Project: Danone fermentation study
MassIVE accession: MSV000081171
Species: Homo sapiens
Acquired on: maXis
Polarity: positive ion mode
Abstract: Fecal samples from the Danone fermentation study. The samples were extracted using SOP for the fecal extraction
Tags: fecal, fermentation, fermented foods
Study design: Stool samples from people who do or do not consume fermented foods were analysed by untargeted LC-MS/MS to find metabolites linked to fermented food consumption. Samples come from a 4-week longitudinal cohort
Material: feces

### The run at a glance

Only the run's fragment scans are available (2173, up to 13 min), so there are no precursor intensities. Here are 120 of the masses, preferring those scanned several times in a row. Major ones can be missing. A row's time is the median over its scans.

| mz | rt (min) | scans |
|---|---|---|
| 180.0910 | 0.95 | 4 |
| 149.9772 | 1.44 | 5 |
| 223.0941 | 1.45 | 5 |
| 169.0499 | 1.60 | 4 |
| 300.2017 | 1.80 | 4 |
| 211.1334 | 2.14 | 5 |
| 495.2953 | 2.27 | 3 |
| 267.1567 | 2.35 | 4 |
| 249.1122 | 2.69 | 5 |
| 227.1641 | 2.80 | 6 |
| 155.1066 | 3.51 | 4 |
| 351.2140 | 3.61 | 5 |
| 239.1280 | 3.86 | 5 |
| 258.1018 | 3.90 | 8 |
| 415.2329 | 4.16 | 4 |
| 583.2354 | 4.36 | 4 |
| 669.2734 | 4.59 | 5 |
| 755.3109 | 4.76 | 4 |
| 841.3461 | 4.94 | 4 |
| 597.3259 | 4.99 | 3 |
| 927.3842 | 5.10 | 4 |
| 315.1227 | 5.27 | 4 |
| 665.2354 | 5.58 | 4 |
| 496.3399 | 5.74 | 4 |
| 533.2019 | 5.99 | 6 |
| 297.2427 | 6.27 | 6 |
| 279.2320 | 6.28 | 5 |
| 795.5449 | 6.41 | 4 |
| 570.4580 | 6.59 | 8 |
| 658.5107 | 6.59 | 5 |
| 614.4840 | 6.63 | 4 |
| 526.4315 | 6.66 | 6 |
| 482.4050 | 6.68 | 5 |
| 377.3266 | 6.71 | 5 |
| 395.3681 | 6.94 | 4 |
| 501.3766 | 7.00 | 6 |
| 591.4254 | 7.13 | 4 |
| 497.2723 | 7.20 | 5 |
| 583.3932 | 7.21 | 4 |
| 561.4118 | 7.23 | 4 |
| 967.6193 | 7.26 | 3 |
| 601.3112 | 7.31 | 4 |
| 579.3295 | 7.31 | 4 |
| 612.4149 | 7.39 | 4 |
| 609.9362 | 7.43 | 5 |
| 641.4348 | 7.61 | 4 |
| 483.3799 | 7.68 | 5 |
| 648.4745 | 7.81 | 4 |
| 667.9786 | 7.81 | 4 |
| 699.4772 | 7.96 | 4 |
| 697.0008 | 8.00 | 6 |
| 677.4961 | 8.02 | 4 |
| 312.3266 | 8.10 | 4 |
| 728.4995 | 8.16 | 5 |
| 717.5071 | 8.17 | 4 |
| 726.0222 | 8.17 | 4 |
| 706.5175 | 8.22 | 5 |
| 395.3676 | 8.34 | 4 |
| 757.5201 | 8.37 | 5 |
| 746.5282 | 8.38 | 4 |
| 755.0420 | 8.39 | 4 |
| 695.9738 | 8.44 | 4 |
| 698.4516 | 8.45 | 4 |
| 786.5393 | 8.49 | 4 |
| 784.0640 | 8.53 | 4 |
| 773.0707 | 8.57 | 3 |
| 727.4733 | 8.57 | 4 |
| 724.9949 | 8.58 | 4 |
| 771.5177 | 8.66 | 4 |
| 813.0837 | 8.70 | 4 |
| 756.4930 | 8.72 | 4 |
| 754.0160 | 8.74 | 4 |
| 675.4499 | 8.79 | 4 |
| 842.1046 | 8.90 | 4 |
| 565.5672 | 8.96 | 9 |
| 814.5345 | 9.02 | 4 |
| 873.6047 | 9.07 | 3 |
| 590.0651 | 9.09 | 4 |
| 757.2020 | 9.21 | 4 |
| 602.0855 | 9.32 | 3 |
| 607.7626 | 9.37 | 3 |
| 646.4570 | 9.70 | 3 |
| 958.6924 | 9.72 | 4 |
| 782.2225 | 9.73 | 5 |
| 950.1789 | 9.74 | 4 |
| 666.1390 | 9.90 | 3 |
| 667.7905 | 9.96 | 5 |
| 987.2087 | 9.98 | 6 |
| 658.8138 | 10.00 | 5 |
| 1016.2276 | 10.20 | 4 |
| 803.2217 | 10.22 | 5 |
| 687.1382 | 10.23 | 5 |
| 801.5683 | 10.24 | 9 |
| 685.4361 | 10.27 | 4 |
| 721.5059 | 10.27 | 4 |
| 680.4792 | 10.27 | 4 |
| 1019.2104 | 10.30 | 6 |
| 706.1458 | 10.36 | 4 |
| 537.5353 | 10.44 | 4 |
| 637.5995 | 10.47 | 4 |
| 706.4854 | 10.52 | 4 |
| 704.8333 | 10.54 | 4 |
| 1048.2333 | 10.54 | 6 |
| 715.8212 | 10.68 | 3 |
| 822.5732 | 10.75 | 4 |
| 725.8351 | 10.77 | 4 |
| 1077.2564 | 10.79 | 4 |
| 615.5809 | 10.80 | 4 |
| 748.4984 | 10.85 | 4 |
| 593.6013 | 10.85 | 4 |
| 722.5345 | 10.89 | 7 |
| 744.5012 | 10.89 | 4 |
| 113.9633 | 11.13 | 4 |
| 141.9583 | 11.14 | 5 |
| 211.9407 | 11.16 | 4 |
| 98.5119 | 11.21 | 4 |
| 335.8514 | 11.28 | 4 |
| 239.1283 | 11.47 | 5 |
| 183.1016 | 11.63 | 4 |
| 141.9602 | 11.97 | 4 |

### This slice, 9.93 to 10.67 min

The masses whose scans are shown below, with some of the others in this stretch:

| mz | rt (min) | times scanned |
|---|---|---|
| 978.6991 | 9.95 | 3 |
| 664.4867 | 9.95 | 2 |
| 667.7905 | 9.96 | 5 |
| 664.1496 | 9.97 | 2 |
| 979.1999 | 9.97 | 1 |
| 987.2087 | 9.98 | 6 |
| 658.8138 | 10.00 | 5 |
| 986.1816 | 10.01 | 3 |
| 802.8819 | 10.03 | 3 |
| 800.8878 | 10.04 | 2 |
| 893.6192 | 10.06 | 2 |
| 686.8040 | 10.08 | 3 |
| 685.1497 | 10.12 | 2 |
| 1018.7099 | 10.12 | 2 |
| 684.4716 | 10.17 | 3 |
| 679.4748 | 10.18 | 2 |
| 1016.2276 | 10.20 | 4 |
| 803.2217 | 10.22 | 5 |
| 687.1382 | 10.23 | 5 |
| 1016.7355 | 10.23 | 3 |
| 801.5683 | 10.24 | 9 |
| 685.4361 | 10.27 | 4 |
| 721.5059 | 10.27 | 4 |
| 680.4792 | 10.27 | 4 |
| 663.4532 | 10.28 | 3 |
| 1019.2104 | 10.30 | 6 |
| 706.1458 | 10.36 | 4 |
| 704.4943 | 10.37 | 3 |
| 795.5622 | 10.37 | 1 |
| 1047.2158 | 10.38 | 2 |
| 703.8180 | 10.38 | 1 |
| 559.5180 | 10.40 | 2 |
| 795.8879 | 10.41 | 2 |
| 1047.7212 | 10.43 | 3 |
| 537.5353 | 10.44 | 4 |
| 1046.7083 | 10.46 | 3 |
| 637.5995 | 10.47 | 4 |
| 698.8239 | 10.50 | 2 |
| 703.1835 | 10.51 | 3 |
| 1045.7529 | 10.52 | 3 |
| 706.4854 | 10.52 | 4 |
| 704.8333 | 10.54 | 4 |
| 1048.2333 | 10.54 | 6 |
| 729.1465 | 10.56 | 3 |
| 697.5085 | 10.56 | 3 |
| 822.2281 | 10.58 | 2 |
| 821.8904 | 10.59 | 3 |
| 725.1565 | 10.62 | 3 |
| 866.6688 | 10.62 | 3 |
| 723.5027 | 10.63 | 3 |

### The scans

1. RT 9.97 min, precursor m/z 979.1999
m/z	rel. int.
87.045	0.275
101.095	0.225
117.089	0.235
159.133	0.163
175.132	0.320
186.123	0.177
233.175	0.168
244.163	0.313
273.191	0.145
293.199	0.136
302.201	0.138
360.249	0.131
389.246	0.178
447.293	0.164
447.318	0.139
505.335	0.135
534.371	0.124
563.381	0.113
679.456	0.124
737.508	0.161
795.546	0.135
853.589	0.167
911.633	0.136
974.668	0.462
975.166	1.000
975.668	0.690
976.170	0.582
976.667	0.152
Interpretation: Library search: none. Formula: undetermined. By mass alone: 87.045 C4H7O2+.

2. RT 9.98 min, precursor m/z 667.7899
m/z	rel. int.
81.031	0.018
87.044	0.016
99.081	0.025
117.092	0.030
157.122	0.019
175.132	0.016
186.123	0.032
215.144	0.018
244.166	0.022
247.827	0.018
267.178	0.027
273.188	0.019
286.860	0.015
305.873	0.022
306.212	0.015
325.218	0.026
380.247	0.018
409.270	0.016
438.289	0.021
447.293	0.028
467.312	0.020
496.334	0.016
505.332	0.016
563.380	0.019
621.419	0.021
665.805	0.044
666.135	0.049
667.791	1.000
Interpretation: Likely inorganic or metal-containing ion. A better scan would help confirm this.

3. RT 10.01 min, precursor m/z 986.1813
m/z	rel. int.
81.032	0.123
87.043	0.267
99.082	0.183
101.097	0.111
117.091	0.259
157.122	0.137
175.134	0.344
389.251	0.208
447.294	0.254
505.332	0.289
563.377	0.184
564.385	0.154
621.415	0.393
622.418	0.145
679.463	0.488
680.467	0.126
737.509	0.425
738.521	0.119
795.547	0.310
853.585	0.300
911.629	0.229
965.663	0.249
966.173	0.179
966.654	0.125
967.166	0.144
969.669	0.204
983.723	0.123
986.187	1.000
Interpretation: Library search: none. Formula: undetermined. Precursor loses HF to 966.173. By mass alone: 117.091 C6H13O2+.

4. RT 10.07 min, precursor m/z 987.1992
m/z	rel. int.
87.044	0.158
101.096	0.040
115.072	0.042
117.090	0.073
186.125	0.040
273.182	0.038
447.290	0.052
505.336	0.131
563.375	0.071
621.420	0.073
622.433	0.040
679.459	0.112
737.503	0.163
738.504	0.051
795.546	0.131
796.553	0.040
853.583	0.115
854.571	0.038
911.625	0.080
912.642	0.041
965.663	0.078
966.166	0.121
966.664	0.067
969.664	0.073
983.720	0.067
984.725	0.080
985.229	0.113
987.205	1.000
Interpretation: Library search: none. Formula: undetermined. By mass alone: 101.096 C6H13O+, 87.044 C4H7O2+.

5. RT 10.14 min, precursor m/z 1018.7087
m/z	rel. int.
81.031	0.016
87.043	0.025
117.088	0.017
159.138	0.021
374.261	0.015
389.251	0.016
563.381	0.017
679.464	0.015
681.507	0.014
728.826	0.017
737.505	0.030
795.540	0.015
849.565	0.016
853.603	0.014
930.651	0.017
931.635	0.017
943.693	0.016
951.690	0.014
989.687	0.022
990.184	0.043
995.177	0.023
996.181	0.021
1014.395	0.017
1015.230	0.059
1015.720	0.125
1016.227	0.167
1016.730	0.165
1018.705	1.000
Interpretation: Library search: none. Formula: undetermined. By mass alone: 159.138 C9H19O2+, 87.043 C4H7O2+.

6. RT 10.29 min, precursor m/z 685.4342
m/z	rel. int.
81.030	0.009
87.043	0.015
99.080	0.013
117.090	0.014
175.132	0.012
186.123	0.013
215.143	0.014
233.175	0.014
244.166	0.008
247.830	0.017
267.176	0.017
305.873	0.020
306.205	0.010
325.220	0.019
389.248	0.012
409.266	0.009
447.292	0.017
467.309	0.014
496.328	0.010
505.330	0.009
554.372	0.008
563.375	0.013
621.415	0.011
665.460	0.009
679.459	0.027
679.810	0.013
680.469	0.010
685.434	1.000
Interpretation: Best ion formula, uncertain: C42H63NaO4P+. Another ion of the same compound would help confirm this.

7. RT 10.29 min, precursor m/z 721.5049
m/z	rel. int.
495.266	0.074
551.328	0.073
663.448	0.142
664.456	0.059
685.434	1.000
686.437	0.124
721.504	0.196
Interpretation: Best ion formula, uncertain: C44H70N2O4P+. Another ion of the same compound would help confirm this. Some main peaks are unassigned, so the spectrum may be mixed.

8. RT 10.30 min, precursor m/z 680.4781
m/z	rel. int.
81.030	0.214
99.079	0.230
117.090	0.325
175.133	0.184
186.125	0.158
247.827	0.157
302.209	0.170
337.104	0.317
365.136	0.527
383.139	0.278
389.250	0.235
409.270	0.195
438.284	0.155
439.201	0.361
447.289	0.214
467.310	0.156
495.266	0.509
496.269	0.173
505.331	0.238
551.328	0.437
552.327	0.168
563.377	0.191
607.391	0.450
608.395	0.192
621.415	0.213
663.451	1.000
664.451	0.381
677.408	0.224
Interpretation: Best ion formula, uncertain: C42H67NO4P+.

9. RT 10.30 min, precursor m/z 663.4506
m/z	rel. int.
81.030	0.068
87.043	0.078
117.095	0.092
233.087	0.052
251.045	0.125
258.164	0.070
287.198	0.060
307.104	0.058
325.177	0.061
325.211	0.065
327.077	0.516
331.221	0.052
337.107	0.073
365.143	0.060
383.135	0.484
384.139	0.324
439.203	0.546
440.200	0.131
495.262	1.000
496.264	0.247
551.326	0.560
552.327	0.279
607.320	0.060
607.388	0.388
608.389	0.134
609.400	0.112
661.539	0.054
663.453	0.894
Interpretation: [M+H]+ of C42H63O4P; a weak lead is Tris(2,4-di-tert-butylphenyl)phosphate, CC(C)(C)c1ccc(OP(=O)(Oc2ccc(C(C)(C)C)cc2C(C)(C)C)Oc2ccc(C(C)(C)C)cc2C(C)(C)C)c(C(C)(C)C)c1 or something close to it. A better scan would help confirm this.
Assigned peaks:
  251.045 = C12H12O4P+
  327.077 = C18H16O4P+
  439.203 = C26H32O4P+
  495.262 = C30H40O4P+
  551.326 = C34H48O4P+
  607.388 = C38H56O4P+
  663.453 = precursor
Ranked candidates for C42H63O4P [M+H]+:
  Tris(2,4-di-tert-butylphenyl)phosphate, CC(C)(C)c1ccc(OP(=O)(Oc2ccc(C(C)(C)C)cc2C(C)(C)C)Oc2ccc(C(C)(C)C)cc2C(C)(C)C)c(C(C)(C)C)c1, p=0.37
  tris(2,5-ditert-butylphenyl) phosphate, CC(C)(C)c1ccc(C(C)(C)C)c(OP(=O)(Oc2cc(C(C)(C)C)ccc2C(C)(C)C)Oc2cc(C(C)(C)C)ccc2C(C)(C)C)c1, p=0.03
  not listed, p=0.60

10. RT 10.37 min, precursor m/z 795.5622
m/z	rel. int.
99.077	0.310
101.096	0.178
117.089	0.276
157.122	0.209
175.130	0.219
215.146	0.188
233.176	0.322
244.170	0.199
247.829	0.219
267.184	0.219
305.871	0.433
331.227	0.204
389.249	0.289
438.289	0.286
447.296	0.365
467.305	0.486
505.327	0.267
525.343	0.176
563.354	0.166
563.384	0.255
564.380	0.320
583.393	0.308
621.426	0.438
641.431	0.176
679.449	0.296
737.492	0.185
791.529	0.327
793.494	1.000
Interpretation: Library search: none. Formula: undetermined. By mass alone: 157.122 C9H17O2+.

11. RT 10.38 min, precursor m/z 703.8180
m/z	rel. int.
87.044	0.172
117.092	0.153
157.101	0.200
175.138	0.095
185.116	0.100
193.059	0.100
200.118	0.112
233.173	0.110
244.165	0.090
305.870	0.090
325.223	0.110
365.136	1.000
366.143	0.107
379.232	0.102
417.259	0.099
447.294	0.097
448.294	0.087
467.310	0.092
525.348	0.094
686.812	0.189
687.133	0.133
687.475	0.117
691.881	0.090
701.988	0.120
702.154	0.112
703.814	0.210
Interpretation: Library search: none. Formula: undetermined. By mass alone: 157.101 C12H13+, 87.044 C4H7O2+.

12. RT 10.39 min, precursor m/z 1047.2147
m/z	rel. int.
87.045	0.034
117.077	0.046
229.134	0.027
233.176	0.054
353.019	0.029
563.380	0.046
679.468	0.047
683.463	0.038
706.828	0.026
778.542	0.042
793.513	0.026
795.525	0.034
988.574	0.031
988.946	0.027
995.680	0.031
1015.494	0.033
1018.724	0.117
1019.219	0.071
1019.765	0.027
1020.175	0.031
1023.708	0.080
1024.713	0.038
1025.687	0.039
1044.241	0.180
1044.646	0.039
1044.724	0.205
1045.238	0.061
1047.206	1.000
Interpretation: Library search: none. Formula: undetermined. Precursor loses CO to 1019.219. By mass alone: 87.045 C4H7O2+.

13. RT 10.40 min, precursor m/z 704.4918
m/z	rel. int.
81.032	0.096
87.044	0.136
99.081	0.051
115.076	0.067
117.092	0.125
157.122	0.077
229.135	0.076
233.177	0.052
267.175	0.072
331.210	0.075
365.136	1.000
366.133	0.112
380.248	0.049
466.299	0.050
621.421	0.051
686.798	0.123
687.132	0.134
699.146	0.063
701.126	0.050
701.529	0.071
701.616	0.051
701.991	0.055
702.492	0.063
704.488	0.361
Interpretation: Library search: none. Formula: undetermined. By mass alone: 157.122 C9H17O2+, 117.092 C6H13O2+, 87.044 C4H7O2+.

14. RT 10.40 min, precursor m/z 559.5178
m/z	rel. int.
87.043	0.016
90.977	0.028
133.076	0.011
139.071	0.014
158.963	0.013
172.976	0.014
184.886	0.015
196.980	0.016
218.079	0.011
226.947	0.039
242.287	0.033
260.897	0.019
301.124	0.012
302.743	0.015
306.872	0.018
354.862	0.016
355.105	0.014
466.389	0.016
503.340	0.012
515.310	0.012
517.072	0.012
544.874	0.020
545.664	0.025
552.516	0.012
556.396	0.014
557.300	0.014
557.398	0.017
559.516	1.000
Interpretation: Best ion formula, uncertain: C34H68N2NaO2+. Another ion of the same compound would help confirm this.

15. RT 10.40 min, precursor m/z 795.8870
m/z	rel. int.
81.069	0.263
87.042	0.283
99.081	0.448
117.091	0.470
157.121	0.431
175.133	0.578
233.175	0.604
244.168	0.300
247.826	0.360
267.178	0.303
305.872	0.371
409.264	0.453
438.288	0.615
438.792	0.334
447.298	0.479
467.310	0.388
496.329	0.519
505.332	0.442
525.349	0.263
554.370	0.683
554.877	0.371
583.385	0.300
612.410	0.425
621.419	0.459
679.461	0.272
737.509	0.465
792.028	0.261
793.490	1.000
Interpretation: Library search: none. Formula: undetermined. By mass alone: 99.081 C6H11O+.

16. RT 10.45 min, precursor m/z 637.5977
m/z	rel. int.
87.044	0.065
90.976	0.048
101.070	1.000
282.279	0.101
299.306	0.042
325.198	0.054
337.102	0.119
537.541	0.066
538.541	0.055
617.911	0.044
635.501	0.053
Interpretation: Likely inorganic or metal-containing ion. A better scan would help confirm this.

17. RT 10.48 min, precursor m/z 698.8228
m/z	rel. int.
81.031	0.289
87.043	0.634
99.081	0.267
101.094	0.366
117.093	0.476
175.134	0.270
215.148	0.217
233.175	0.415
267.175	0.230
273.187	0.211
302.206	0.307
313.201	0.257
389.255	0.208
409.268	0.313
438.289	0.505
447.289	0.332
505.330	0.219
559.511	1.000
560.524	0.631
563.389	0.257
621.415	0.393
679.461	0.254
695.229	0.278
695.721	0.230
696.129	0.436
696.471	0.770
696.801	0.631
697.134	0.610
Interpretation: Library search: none. Formula: undetermined. By mass alone: 99.081 C6H11O+, 87.043 C4H7O2+.

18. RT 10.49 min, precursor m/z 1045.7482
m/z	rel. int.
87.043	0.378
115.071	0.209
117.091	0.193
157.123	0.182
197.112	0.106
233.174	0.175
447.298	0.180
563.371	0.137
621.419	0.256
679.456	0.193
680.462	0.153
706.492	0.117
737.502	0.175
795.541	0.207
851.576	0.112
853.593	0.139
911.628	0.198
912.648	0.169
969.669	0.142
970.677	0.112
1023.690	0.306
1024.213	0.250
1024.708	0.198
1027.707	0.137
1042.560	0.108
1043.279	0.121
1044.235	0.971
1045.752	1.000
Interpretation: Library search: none. Formula: undetermined. By mass alone: 117.091 C6H13O2+.

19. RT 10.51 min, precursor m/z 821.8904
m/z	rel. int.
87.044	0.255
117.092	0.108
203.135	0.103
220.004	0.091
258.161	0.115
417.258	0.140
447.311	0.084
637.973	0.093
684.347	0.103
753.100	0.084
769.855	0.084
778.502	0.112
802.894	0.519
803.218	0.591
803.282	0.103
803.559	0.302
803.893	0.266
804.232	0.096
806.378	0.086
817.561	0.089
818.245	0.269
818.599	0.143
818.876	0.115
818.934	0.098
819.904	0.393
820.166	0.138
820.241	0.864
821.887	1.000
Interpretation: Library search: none. Formula: undetermined. By mass alone: 117.092 C6H13O2+, 87.044 C4H7O2+.

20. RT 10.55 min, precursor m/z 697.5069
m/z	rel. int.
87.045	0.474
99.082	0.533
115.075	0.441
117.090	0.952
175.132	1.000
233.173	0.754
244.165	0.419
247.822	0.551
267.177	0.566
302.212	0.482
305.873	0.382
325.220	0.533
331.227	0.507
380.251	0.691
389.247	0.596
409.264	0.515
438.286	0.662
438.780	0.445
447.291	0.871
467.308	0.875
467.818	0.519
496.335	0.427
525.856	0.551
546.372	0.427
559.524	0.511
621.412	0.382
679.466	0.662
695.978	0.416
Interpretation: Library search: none. Formula: undetermined. By mass alone: 115.075 C6H11O2+, 87.045 C4H7O2+.

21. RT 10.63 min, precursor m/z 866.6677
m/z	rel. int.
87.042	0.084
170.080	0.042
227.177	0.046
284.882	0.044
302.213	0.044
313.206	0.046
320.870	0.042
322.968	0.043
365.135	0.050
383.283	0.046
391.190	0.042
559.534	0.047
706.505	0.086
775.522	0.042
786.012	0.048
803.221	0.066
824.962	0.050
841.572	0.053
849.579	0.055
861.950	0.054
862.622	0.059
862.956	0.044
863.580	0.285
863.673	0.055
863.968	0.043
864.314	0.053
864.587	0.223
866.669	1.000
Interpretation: Best ion formula, uncertain: C48H93NNaO10+. Another ion of the same compound would help confirm this.

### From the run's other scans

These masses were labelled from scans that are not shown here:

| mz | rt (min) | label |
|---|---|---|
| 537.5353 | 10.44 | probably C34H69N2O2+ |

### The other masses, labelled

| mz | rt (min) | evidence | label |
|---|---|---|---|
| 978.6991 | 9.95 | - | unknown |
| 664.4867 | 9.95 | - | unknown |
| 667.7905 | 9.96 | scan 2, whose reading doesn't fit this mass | unknown |
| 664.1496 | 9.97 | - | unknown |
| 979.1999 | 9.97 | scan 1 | unknown |
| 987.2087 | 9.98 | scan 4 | unknown |
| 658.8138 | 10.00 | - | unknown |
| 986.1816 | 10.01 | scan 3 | unknown |
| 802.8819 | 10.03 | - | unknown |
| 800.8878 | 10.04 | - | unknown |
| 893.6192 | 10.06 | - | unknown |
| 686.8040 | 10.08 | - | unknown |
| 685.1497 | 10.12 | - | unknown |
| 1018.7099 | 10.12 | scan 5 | unknown |
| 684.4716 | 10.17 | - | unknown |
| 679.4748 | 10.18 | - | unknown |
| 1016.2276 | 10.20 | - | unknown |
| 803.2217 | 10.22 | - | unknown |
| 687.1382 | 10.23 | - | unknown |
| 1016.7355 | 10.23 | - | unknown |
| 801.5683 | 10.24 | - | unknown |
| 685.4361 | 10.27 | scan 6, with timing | probably [M+Na]+ of the molecule that gives 663.4532 (tentatively Tris(2,4-di-tert-butylphenyl)phosphate or an isomer), usually a lab contaminant |
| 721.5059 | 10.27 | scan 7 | tentatively C44H70N2O4P+ (the spectrum may be mixed) |
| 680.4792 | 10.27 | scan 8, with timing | probably [M+NH4]+ of the molecule that gives 663.4532 (tentatively Tris(2,4-di-tert-butylphenyl)phosphate or an isomer), usually a lab contaminant |
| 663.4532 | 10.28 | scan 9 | tentatively Tris(2,4-di-tert-butylphenyl)phosphate or an isomer, C42H63O4P [M+H]+, usually a lab contaminant |
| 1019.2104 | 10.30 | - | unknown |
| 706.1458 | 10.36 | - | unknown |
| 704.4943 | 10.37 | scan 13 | unknown |
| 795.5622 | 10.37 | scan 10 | unknown |
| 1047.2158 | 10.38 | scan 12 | unknown |
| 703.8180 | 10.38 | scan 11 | unknown |
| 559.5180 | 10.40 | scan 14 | tentatively C34H68N2NaO2+ |
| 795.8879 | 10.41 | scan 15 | unknown |
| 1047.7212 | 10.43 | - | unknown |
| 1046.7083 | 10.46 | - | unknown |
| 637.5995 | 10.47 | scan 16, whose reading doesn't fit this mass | unknown |
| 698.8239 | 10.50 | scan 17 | unknown |
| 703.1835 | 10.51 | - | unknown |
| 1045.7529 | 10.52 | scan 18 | unknown |
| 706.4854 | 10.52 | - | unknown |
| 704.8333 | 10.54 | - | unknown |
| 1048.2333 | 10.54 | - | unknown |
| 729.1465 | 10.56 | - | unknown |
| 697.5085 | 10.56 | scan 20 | unknown |
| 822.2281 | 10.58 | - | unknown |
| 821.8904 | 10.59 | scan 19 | unknown |
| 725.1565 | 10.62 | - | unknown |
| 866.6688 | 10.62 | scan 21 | tentatively C48H93NNaO10+ |
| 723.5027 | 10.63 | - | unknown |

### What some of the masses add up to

- At 10.28 min, 3 masses probably come from one molecule, tentatively Tris(2,4-di-tert-butylphenyl)phosphate or an isomer (C42H63O4P), usually a lab contaminant: 663.4532 [M+H]+, 685.4361 [M+Na]+ and 680.4792 [M+NH4]+.